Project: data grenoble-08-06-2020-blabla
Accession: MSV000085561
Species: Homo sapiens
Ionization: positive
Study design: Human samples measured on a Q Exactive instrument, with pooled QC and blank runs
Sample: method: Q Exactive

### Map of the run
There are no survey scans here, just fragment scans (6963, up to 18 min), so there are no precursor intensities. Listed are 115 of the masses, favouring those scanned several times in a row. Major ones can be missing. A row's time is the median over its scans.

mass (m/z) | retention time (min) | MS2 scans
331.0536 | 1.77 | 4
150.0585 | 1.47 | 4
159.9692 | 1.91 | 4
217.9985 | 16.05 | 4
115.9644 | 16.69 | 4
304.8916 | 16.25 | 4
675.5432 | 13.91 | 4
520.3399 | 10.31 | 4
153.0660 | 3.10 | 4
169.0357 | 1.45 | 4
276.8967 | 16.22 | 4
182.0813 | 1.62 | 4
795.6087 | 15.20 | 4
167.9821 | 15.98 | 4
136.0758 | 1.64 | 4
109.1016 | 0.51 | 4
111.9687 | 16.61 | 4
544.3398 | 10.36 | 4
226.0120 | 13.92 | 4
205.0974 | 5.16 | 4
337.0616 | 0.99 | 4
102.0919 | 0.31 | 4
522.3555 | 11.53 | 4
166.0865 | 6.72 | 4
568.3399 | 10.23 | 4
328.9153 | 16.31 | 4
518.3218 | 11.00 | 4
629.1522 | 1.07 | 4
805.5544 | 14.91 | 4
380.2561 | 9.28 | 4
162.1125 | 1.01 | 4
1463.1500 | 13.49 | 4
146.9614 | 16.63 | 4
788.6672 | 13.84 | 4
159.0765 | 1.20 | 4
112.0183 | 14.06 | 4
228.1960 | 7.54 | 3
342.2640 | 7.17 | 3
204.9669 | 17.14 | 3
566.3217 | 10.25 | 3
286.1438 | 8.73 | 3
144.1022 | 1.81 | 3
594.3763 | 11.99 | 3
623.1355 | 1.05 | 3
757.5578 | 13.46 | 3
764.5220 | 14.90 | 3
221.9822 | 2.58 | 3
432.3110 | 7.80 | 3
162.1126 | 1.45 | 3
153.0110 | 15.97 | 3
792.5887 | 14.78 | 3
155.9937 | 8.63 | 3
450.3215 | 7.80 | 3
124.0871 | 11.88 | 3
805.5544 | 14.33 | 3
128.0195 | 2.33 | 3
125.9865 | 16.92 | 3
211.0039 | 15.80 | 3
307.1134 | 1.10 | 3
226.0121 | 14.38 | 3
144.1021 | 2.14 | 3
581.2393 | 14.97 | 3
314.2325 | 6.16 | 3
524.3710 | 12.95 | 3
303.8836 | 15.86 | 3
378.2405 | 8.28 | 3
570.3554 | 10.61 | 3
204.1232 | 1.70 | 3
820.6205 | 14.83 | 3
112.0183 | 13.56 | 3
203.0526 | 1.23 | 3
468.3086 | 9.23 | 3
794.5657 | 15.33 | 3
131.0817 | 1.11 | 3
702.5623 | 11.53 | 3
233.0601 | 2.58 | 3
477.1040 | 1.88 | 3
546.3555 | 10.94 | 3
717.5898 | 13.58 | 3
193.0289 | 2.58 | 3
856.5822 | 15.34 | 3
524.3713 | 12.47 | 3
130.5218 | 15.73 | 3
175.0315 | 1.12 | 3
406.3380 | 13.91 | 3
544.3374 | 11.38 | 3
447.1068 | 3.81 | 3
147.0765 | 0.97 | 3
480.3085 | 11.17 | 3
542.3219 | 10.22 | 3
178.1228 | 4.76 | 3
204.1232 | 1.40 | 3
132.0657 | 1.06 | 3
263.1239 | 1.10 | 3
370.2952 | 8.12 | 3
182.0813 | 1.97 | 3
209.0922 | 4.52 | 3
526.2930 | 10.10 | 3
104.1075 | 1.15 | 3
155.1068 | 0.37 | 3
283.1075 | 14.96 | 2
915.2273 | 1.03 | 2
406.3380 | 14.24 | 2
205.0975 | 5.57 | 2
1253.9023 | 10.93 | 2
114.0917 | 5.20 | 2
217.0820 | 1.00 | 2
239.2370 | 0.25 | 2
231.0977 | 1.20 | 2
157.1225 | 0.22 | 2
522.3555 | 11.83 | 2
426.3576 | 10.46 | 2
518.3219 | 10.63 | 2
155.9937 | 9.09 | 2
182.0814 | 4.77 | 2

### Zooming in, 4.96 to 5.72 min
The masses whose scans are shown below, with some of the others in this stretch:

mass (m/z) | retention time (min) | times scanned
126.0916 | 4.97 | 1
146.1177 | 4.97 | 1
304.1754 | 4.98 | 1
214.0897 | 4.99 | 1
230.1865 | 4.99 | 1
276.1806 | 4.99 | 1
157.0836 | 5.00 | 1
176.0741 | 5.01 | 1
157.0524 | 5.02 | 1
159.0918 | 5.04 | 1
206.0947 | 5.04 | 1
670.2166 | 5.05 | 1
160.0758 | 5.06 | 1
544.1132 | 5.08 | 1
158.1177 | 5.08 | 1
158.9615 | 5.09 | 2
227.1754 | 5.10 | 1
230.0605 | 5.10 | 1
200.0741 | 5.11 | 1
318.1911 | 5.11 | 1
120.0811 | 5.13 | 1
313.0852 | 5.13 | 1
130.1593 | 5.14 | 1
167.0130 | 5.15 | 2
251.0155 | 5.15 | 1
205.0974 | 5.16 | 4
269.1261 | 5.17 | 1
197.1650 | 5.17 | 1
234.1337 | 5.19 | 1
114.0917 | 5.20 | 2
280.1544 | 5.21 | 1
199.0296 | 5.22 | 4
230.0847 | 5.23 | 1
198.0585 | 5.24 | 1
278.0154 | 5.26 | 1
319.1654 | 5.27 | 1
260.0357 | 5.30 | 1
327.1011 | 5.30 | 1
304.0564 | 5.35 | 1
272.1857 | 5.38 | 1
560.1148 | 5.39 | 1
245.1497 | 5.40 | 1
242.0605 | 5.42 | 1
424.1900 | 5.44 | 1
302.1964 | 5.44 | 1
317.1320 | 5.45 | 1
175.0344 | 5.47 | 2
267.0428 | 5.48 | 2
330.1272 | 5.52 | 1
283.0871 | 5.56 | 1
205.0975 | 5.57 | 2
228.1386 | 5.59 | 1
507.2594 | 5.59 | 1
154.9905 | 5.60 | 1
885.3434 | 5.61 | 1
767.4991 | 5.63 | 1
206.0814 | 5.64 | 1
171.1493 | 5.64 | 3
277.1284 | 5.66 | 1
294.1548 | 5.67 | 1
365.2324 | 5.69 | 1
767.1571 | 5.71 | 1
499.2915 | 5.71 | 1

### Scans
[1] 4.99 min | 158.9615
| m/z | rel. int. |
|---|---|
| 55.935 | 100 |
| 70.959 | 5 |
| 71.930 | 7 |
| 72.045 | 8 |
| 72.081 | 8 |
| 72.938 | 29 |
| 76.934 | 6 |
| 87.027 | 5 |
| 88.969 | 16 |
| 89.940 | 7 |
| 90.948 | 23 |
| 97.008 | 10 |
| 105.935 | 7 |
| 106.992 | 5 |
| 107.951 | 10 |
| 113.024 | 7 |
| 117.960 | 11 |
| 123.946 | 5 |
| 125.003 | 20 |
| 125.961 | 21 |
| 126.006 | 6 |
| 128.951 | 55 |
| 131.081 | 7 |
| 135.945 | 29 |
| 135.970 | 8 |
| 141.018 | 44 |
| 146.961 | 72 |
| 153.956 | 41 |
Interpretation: Reads as salt cluster ion.

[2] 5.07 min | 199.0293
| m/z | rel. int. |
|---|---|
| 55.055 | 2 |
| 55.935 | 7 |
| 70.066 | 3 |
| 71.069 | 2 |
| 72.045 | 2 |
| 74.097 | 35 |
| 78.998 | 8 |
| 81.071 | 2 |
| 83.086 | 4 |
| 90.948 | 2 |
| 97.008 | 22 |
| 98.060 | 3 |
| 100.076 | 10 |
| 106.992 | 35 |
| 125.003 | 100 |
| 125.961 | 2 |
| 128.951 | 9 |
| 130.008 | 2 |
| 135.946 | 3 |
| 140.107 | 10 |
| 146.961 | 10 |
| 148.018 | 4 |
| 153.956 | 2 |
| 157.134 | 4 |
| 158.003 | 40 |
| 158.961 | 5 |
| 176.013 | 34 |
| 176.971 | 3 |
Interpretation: Not annotated.

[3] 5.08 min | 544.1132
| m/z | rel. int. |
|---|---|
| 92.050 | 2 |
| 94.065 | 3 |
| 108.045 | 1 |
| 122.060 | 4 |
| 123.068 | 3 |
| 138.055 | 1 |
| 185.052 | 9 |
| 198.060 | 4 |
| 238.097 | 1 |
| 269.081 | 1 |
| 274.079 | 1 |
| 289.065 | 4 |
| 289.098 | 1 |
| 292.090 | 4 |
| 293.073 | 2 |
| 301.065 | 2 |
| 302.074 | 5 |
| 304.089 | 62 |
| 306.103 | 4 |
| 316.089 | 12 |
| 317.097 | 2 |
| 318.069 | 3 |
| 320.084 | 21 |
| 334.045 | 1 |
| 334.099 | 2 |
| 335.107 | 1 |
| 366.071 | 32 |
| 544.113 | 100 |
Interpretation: Low-mass fragments fit 122.060 C7H8NO+.

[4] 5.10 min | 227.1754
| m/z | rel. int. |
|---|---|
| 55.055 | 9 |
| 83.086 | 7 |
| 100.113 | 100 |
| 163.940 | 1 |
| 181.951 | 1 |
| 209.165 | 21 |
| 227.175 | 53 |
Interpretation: [M+H]+ of C12H22N2O2; best candidate, uncertain: 1,8-diazacyclotetradecane-2,7-dione, O=C1CCCCC(=O)NCCCCCCN1.
Structure candidates for C12H22N2O2 [M+H]+, most likely first: 1,8-diazacyclotetradecane-2,7-dione, O=C1CCCCC(=O)NCCCCCCN1 64% | other 36%

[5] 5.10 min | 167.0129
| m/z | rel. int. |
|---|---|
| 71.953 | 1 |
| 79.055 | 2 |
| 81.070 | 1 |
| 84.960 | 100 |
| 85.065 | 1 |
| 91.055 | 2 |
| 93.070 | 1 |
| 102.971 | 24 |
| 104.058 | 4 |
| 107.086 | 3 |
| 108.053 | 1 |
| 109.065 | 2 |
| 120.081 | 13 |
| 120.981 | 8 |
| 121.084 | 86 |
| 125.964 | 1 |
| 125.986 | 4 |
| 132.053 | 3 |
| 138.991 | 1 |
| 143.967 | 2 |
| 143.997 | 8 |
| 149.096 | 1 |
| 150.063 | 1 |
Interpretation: Reads as inorganic or metal-containing ion. A better scan would help confirm this.

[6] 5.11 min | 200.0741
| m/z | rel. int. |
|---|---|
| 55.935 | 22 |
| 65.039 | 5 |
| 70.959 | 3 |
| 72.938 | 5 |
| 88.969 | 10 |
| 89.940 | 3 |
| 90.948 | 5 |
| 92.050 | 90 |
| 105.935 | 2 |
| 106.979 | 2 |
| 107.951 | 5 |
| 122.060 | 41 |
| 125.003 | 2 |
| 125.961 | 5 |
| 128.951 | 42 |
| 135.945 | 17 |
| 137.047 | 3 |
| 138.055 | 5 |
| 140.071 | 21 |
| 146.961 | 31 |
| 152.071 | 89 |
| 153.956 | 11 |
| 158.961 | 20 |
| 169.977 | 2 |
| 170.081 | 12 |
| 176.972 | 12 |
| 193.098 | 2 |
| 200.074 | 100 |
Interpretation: Likely 3,4-dimethoxy-2-(methylsulfanylmethyl)pyridine, COc1ccnc(CSC)c1OC (C9H13NO2S, [M+H]+).
Structure candidates for C9H13NO2S [M+H]+, most likely first: 3,4-dimethoxy-2-(methylsulfanylmethyl)pyridine, COc1ccnc(CSC)c1OC 74% | other 26%

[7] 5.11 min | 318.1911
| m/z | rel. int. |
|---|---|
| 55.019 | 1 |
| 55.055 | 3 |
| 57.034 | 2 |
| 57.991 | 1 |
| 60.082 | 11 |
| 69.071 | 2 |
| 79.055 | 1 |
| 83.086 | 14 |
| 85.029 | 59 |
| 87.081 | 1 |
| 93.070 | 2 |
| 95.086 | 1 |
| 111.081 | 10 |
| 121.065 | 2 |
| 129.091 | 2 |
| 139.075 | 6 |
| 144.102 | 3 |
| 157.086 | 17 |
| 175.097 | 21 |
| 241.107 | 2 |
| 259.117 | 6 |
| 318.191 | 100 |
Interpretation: Tentatively the lipid CAR 8:1;O2 (C15H27NO6, [M+H]+).

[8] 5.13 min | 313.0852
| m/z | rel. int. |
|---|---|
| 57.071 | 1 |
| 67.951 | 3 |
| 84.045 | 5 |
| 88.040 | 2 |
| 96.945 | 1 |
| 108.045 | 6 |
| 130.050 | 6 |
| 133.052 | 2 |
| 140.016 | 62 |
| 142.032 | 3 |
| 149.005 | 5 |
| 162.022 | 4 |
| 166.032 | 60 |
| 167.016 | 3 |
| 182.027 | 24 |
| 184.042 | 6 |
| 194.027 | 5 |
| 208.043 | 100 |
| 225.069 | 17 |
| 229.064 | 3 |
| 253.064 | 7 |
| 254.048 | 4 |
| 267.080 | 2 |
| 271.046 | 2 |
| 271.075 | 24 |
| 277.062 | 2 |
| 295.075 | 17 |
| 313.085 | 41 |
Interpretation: Likely Acetaminophen mercapturate, CC(=O)Nc1ccc(O)c(SCC(NC(C)=O)C(=O)O)c1 (C13H16N2O5S, [M+H]+). Class: Carboxylic acids and derivatives.
Structure candidates for C13H16N2O5S [M+H]+, most likely first: Acetaminophen mercapturate, CC(=O)Nc1ccc(O)c(SCC(NC(C)=O)C(=O)O)c1 75% | other 25%

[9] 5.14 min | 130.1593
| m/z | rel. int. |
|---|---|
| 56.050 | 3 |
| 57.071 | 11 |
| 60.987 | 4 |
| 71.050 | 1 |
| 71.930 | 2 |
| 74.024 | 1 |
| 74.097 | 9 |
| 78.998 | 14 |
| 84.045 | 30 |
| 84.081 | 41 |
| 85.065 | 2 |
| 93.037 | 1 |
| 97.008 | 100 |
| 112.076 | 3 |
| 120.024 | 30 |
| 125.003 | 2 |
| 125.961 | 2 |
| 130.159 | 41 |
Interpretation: Peaks explained: 74.097 C4H12N+, 57.071 C4H9+. Ion formula probably C8H20N+. Much of the strong signal is not assigned to this ion.

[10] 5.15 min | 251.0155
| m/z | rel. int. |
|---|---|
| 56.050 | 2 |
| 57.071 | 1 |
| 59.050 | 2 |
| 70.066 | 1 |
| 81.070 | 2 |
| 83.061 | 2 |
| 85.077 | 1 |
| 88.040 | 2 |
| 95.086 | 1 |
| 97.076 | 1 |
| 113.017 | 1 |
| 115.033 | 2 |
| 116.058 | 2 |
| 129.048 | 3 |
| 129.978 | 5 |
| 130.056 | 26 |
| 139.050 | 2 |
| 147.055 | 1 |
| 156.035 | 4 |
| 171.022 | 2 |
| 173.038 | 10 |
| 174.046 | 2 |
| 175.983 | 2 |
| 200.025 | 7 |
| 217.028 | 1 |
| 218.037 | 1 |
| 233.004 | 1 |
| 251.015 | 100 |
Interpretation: Not annotated.

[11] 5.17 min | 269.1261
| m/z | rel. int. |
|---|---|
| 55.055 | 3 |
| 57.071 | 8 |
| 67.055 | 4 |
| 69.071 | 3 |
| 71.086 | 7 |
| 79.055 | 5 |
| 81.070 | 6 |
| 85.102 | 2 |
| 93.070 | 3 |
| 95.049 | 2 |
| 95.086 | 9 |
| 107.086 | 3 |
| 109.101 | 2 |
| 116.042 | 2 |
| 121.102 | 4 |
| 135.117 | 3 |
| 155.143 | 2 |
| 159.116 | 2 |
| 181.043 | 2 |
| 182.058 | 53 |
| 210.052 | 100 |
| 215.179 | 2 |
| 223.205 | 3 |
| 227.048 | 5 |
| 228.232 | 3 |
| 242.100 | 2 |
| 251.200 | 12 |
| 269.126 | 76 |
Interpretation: Fragment formulas: 210.052 C11H9NNaO2+, 182.058 C10H9NNaO+, 95.086 C7H11+, 81.070 C6H9+, 71.086 C5H11+, 57.071 C4H9+. Likely Hypaphorine, C[N+](C)(C)C(Cc1c[nH]c2ccccc12)C(=O)O (C14H18N2O2, [M+Na]+).
Structure candidates, most likely first: Hypaphorine, C[N+](C)(C)C(Cc1c[nH]c2ccccc12)C(=O)O as [M+Na]+ 76% | 3-(1H-indol-3-yl)-2-(propylamino)propanoic acid, CCCNC(Cc1c[nH]c2ccccc12)C(=O)O as [M+Na]+ 7% | other 17%

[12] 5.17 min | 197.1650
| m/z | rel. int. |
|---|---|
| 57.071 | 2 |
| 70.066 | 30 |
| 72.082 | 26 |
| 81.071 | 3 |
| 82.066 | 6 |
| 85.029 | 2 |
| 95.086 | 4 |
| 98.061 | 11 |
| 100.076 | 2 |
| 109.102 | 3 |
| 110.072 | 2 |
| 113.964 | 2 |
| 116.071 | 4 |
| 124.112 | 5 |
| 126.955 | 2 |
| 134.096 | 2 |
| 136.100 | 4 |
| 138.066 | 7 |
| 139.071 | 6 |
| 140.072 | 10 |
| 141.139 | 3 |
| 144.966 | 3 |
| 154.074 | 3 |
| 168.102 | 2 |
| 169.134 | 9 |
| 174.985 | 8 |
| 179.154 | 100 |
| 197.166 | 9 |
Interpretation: Ion formula probably C11H21N2O+. This spectrum alone may not be enough to confirm it.

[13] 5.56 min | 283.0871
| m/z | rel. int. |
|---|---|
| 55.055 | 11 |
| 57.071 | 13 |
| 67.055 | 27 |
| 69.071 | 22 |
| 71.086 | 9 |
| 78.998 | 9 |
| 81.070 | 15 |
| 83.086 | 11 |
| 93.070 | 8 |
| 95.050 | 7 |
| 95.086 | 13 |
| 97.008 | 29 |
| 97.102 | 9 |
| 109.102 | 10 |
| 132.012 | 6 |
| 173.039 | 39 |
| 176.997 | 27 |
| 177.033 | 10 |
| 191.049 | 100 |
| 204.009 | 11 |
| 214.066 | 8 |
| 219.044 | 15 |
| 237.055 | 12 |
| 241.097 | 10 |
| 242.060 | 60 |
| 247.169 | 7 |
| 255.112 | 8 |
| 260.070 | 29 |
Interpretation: Low-mass fragments fit 83.086 C6H11+, 81.070 C6H9+, 69.071 C5H9+, 67.055 C5H7+, 57.071 C4H9+.

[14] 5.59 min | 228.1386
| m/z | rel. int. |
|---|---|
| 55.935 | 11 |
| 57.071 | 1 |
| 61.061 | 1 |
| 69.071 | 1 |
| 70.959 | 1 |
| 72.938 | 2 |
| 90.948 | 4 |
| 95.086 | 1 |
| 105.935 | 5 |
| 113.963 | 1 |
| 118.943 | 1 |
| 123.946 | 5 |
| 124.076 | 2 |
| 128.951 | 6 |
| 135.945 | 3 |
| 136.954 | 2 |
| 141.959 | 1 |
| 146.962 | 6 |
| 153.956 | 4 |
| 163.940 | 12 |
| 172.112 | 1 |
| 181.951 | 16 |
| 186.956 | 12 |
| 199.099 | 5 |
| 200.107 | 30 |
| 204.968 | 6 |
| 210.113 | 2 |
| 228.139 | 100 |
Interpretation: Reads as inorganic or metal-containing ion.

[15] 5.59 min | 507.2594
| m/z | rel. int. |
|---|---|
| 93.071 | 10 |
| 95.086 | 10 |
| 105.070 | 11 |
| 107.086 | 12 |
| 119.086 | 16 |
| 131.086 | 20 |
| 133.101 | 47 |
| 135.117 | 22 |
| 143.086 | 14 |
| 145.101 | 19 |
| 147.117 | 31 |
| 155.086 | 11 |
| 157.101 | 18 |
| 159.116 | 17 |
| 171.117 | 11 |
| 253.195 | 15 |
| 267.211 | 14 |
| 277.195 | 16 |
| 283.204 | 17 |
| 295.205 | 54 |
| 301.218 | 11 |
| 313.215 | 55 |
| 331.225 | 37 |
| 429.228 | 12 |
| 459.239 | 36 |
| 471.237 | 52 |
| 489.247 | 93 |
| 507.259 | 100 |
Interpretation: Ion formula probably C27H39O9+. A better scan would help confirm this.

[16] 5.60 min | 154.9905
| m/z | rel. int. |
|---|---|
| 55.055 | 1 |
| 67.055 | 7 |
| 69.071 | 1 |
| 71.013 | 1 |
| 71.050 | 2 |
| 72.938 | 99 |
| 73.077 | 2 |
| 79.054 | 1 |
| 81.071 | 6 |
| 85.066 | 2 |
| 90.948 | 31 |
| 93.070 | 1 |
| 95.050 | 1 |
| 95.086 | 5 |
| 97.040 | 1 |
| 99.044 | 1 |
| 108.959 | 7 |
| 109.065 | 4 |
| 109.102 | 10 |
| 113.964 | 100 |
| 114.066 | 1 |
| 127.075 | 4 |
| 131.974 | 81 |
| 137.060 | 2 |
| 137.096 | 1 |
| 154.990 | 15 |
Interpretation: Reads as inorganic or metal-containing ion.

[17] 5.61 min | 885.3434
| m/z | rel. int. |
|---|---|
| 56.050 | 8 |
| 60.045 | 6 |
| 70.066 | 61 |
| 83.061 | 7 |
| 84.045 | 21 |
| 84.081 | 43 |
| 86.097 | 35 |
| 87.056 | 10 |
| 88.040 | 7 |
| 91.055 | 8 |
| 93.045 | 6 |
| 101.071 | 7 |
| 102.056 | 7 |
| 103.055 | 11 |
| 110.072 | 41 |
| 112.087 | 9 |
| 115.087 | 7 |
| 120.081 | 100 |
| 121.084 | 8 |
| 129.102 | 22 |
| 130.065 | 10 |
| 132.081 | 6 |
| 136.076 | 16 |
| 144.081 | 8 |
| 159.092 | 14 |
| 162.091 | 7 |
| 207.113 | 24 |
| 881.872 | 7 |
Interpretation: Low-mass fragments fit 120.081 C8H10N+, 110.072 C5H8N3+, 86.097 C5H12N+, 84.081 C5H10N+, 70.066 C4H8N+.

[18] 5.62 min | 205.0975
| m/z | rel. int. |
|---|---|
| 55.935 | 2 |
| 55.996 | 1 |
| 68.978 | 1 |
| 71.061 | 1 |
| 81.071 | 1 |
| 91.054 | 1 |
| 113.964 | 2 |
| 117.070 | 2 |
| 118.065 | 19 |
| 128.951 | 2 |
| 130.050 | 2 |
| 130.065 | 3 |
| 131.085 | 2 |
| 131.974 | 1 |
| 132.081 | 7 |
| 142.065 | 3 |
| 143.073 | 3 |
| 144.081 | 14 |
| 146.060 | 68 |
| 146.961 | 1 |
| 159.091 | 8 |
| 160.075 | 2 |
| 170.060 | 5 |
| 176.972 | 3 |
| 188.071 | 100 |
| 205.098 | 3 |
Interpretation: Fragment formulas: 188.071 C11H10NO2+, 146.060 C9H8NO+. Likely Tryptophan, NC(Cc1c[nH]c2ccccc12)C(=O)O (C11H12N2O2, [M+H]+). Class: Indoles and derivatives.
Structure candidates for C11H12N2O2 [M+H]+, most likely first: Tryptophan, NC(Cc1c[nH]c2ccccc12)C(=O)O 83% | other 17%

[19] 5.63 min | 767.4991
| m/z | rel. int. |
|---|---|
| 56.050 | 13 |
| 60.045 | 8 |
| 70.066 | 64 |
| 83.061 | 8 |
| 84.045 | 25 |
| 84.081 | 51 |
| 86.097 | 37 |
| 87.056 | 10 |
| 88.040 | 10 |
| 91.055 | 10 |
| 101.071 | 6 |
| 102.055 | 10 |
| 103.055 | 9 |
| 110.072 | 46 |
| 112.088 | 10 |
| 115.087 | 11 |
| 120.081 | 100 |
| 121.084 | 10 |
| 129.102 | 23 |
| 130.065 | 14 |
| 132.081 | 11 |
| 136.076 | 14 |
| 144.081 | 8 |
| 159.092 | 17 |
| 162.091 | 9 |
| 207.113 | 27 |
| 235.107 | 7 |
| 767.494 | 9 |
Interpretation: Low-mass fragments fit 120.081 C8H10N+, 110.072 C5H8N3+, 86.097 C5H12N+, 84.081 C5H10N+, 70.066 C4H8N+.

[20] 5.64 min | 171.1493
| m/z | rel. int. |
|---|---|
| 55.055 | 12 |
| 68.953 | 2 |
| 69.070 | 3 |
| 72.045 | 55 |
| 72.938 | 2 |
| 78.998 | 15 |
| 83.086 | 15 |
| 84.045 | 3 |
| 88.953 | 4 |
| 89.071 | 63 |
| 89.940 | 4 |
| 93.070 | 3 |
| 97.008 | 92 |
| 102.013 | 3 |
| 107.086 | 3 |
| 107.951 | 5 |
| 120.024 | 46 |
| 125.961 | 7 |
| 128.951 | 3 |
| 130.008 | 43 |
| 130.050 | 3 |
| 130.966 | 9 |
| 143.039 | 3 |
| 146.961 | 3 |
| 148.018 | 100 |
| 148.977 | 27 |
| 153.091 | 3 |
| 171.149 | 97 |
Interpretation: Likely formula C9H18N2O ([M+H]+, ion C9H19N2O+). Much of the strong signal is not assigned to this ion.

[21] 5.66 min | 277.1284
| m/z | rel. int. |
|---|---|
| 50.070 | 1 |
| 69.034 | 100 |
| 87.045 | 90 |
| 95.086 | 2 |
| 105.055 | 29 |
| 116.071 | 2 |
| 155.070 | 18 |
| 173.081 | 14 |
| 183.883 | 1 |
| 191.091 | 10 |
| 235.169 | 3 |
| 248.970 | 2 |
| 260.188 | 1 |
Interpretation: Likely 3R-[3R-(3R-Hydroxybutyryloxy)-butyryloxy)buteric acid, CC(O)CC(=O)OC(C)CC(=O)OC(C)CC(=O)O (C12H20O7, [M+H]+). Class: Carboxylic acids and derivatives.
Structure candidates for C12H20O7 [M+H]+, most likely first: 3R-[3R-(3R-Hydroxybutyryloxy)-butyryloxy)buteric acid, CC(O)CC(=O)OC(C)CC(=O)OC(C)CC(=O)O 76% | other 24%

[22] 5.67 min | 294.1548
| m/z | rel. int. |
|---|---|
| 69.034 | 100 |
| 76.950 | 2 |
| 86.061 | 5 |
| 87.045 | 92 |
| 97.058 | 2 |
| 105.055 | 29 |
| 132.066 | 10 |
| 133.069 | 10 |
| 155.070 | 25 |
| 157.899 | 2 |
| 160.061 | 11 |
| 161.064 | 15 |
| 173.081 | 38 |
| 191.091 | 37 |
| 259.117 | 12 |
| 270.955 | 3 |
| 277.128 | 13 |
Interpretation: Elutes with scan 21, and together they fit one molecule, C12H20O7, as [M+H]+ there and [M+NH4]+ here. Fragments: 191.091 C8H15O5+, 173.081 C8H13O4+, 87.045 C4H7O2+, 69.034 C4H5O+. Likely 3R-[3R-(3R-Hydroxybutyryloxy)-butyryloxy)buteric acid, CC(O)CC(=O)OC(C)CC(=O)OC(C)CC(=O)O (C12H20O7, [M+NH4]+).
Structure candidates for C12H20O7 [M+NH4]+, most likely first: 3R-[3R-(3R-Hydroxybutyryloxy)-butyryloxy)buteric acid, CC(O)CC(=O)OC(C)CC(=O)OC(C)CC(=O)O 71% | 2-[3-(4-hydroxybutanoyloxy)butanoyloxy]butanoic acid, CCC(OC(=O)CC(C)OC(=O)CCCO)C(=O)O 4% | other 25%

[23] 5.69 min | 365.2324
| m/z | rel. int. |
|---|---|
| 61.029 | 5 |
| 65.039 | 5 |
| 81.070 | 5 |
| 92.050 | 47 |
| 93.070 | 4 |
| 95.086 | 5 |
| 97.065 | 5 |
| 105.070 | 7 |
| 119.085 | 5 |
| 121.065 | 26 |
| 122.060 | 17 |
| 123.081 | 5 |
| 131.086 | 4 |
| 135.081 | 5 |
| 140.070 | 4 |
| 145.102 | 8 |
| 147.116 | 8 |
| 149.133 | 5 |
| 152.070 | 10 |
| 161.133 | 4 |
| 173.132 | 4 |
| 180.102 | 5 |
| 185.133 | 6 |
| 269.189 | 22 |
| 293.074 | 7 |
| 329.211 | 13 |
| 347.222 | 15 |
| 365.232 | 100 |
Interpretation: Fragment formulas: 329.211 C21H29O3+, 121.065 C8H9O+. Ion formula probably C21H33O5+.

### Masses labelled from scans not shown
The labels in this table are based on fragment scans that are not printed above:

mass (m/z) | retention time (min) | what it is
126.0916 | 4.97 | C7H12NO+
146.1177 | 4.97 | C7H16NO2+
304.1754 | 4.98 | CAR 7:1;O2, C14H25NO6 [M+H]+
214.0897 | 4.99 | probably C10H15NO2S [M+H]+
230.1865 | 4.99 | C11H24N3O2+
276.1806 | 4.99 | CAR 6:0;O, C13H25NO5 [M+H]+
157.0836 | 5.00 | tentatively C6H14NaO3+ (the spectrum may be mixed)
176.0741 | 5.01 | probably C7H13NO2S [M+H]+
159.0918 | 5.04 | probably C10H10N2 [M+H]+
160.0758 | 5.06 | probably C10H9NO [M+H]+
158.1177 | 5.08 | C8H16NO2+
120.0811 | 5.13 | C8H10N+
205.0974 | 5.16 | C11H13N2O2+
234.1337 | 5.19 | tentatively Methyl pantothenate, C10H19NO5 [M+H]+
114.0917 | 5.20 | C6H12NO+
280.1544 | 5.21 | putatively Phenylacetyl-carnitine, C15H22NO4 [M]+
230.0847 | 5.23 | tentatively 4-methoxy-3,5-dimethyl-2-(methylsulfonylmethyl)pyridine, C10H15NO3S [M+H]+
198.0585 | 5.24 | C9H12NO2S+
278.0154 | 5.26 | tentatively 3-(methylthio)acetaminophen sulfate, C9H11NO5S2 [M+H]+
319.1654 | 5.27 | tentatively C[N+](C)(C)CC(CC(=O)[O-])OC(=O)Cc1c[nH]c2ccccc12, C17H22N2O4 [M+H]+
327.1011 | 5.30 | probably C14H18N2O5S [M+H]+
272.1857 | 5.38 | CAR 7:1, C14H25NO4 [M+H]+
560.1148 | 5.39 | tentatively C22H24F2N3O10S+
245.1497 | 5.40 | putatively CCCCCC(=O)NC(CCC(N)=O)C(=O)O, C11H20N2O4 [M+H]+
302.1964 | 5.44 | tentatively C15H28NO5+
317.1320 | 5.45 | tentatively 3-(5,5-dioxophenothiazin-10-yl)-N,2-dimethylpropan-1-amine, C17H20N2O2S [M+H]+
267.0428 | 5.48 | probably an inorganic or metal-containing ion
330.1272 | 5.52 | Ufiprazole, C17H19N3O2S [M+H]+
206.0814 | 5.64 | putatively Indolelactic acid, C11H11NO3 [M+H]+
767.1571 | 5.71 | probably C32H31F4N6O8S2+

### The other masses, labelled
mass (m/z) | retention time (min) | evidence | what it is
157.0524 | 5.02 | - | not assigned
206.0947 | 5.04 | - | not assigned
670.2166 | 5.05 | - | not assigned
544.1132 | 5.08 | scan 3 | not assigned
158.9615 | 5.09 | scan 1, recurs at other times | probably a salt cluster ion (perhaps background, or a peak's tail)
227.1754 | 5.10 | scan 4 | tentatively 1,8-diazacyclotetradecane-2,7-dione, C12H22N2O2 [M+H]+, usually a lab contaminant
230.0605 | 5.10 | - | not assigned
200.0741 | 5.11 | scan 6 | likely 3,4-dimethoxy-2-(methylsulfanylmethyl)pyridine, C9H13NO2S [M+H]+
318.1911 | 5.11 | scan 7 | tentatively CAR 8:1;O2, C15H27NO6 [M+H]+
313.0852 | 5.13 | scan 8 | likely Acetaminophen mercapturate, C13H16N2O5S [M+H]+
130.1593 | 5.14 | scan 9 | tentatively C8H20N+ (the spectrum may be mixed)
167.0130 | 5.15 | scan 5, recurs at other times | probably an inorganic or metal-containing ion (perhaps background, or a peak's tail)
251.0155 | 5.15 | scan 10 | not assigned
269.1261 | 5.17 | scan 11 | likely Hypaphorine, C14H18N2O2 [M+Na]+
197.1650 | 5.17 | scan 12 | tentatively C11H21N2O+
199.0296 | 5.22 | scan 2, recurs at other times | not assigned (perhaps background, or a peak's tail)
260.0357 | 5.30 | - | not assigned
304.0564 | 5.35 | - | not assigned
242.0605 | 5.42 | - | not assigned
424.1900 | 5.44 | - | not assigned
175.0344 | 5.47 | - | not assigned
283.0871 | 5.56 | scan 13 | not assigned
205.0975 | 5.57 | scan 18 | likely Tryptophan, C11H12N2O2 [M+H]+
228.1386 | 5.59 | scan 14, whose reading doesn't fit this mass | not assigned
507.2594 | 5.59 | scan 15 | tentatively C27H39O9+
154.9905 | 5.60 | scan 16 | probably an inorganic or metal-containing ion
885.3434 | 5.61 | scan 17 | not assigned
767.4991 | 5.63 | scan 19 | not assigned
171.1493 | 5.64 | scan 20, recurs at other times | probably C9H18N2O [M+H]+ (the spectrum may be mixed) (perhaps background, or a peak's tail)
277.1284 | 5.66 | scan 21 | likely 3R-[3R-(3R-Hydroxybutyryloxy)-butyryloxy)buteric acid, C12H20O7 [M+H]+
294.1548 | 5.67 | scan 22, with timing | probably [M+NH4]+ of the molecule that gives 277.1284 (C12H20O7)
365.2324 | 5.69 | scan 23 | tentatively C21H33O5+
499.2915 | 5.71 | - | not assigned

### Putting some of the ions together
- At 5.66 min, 2 masses probably come from one molecule, likely 3R-[3R-(3R-Hydroxybutyryloxy)-butyryloxy)buteric acid (C12H20O7): 277.1284 [M+H]+ and 294.1548 [M+NH4]+.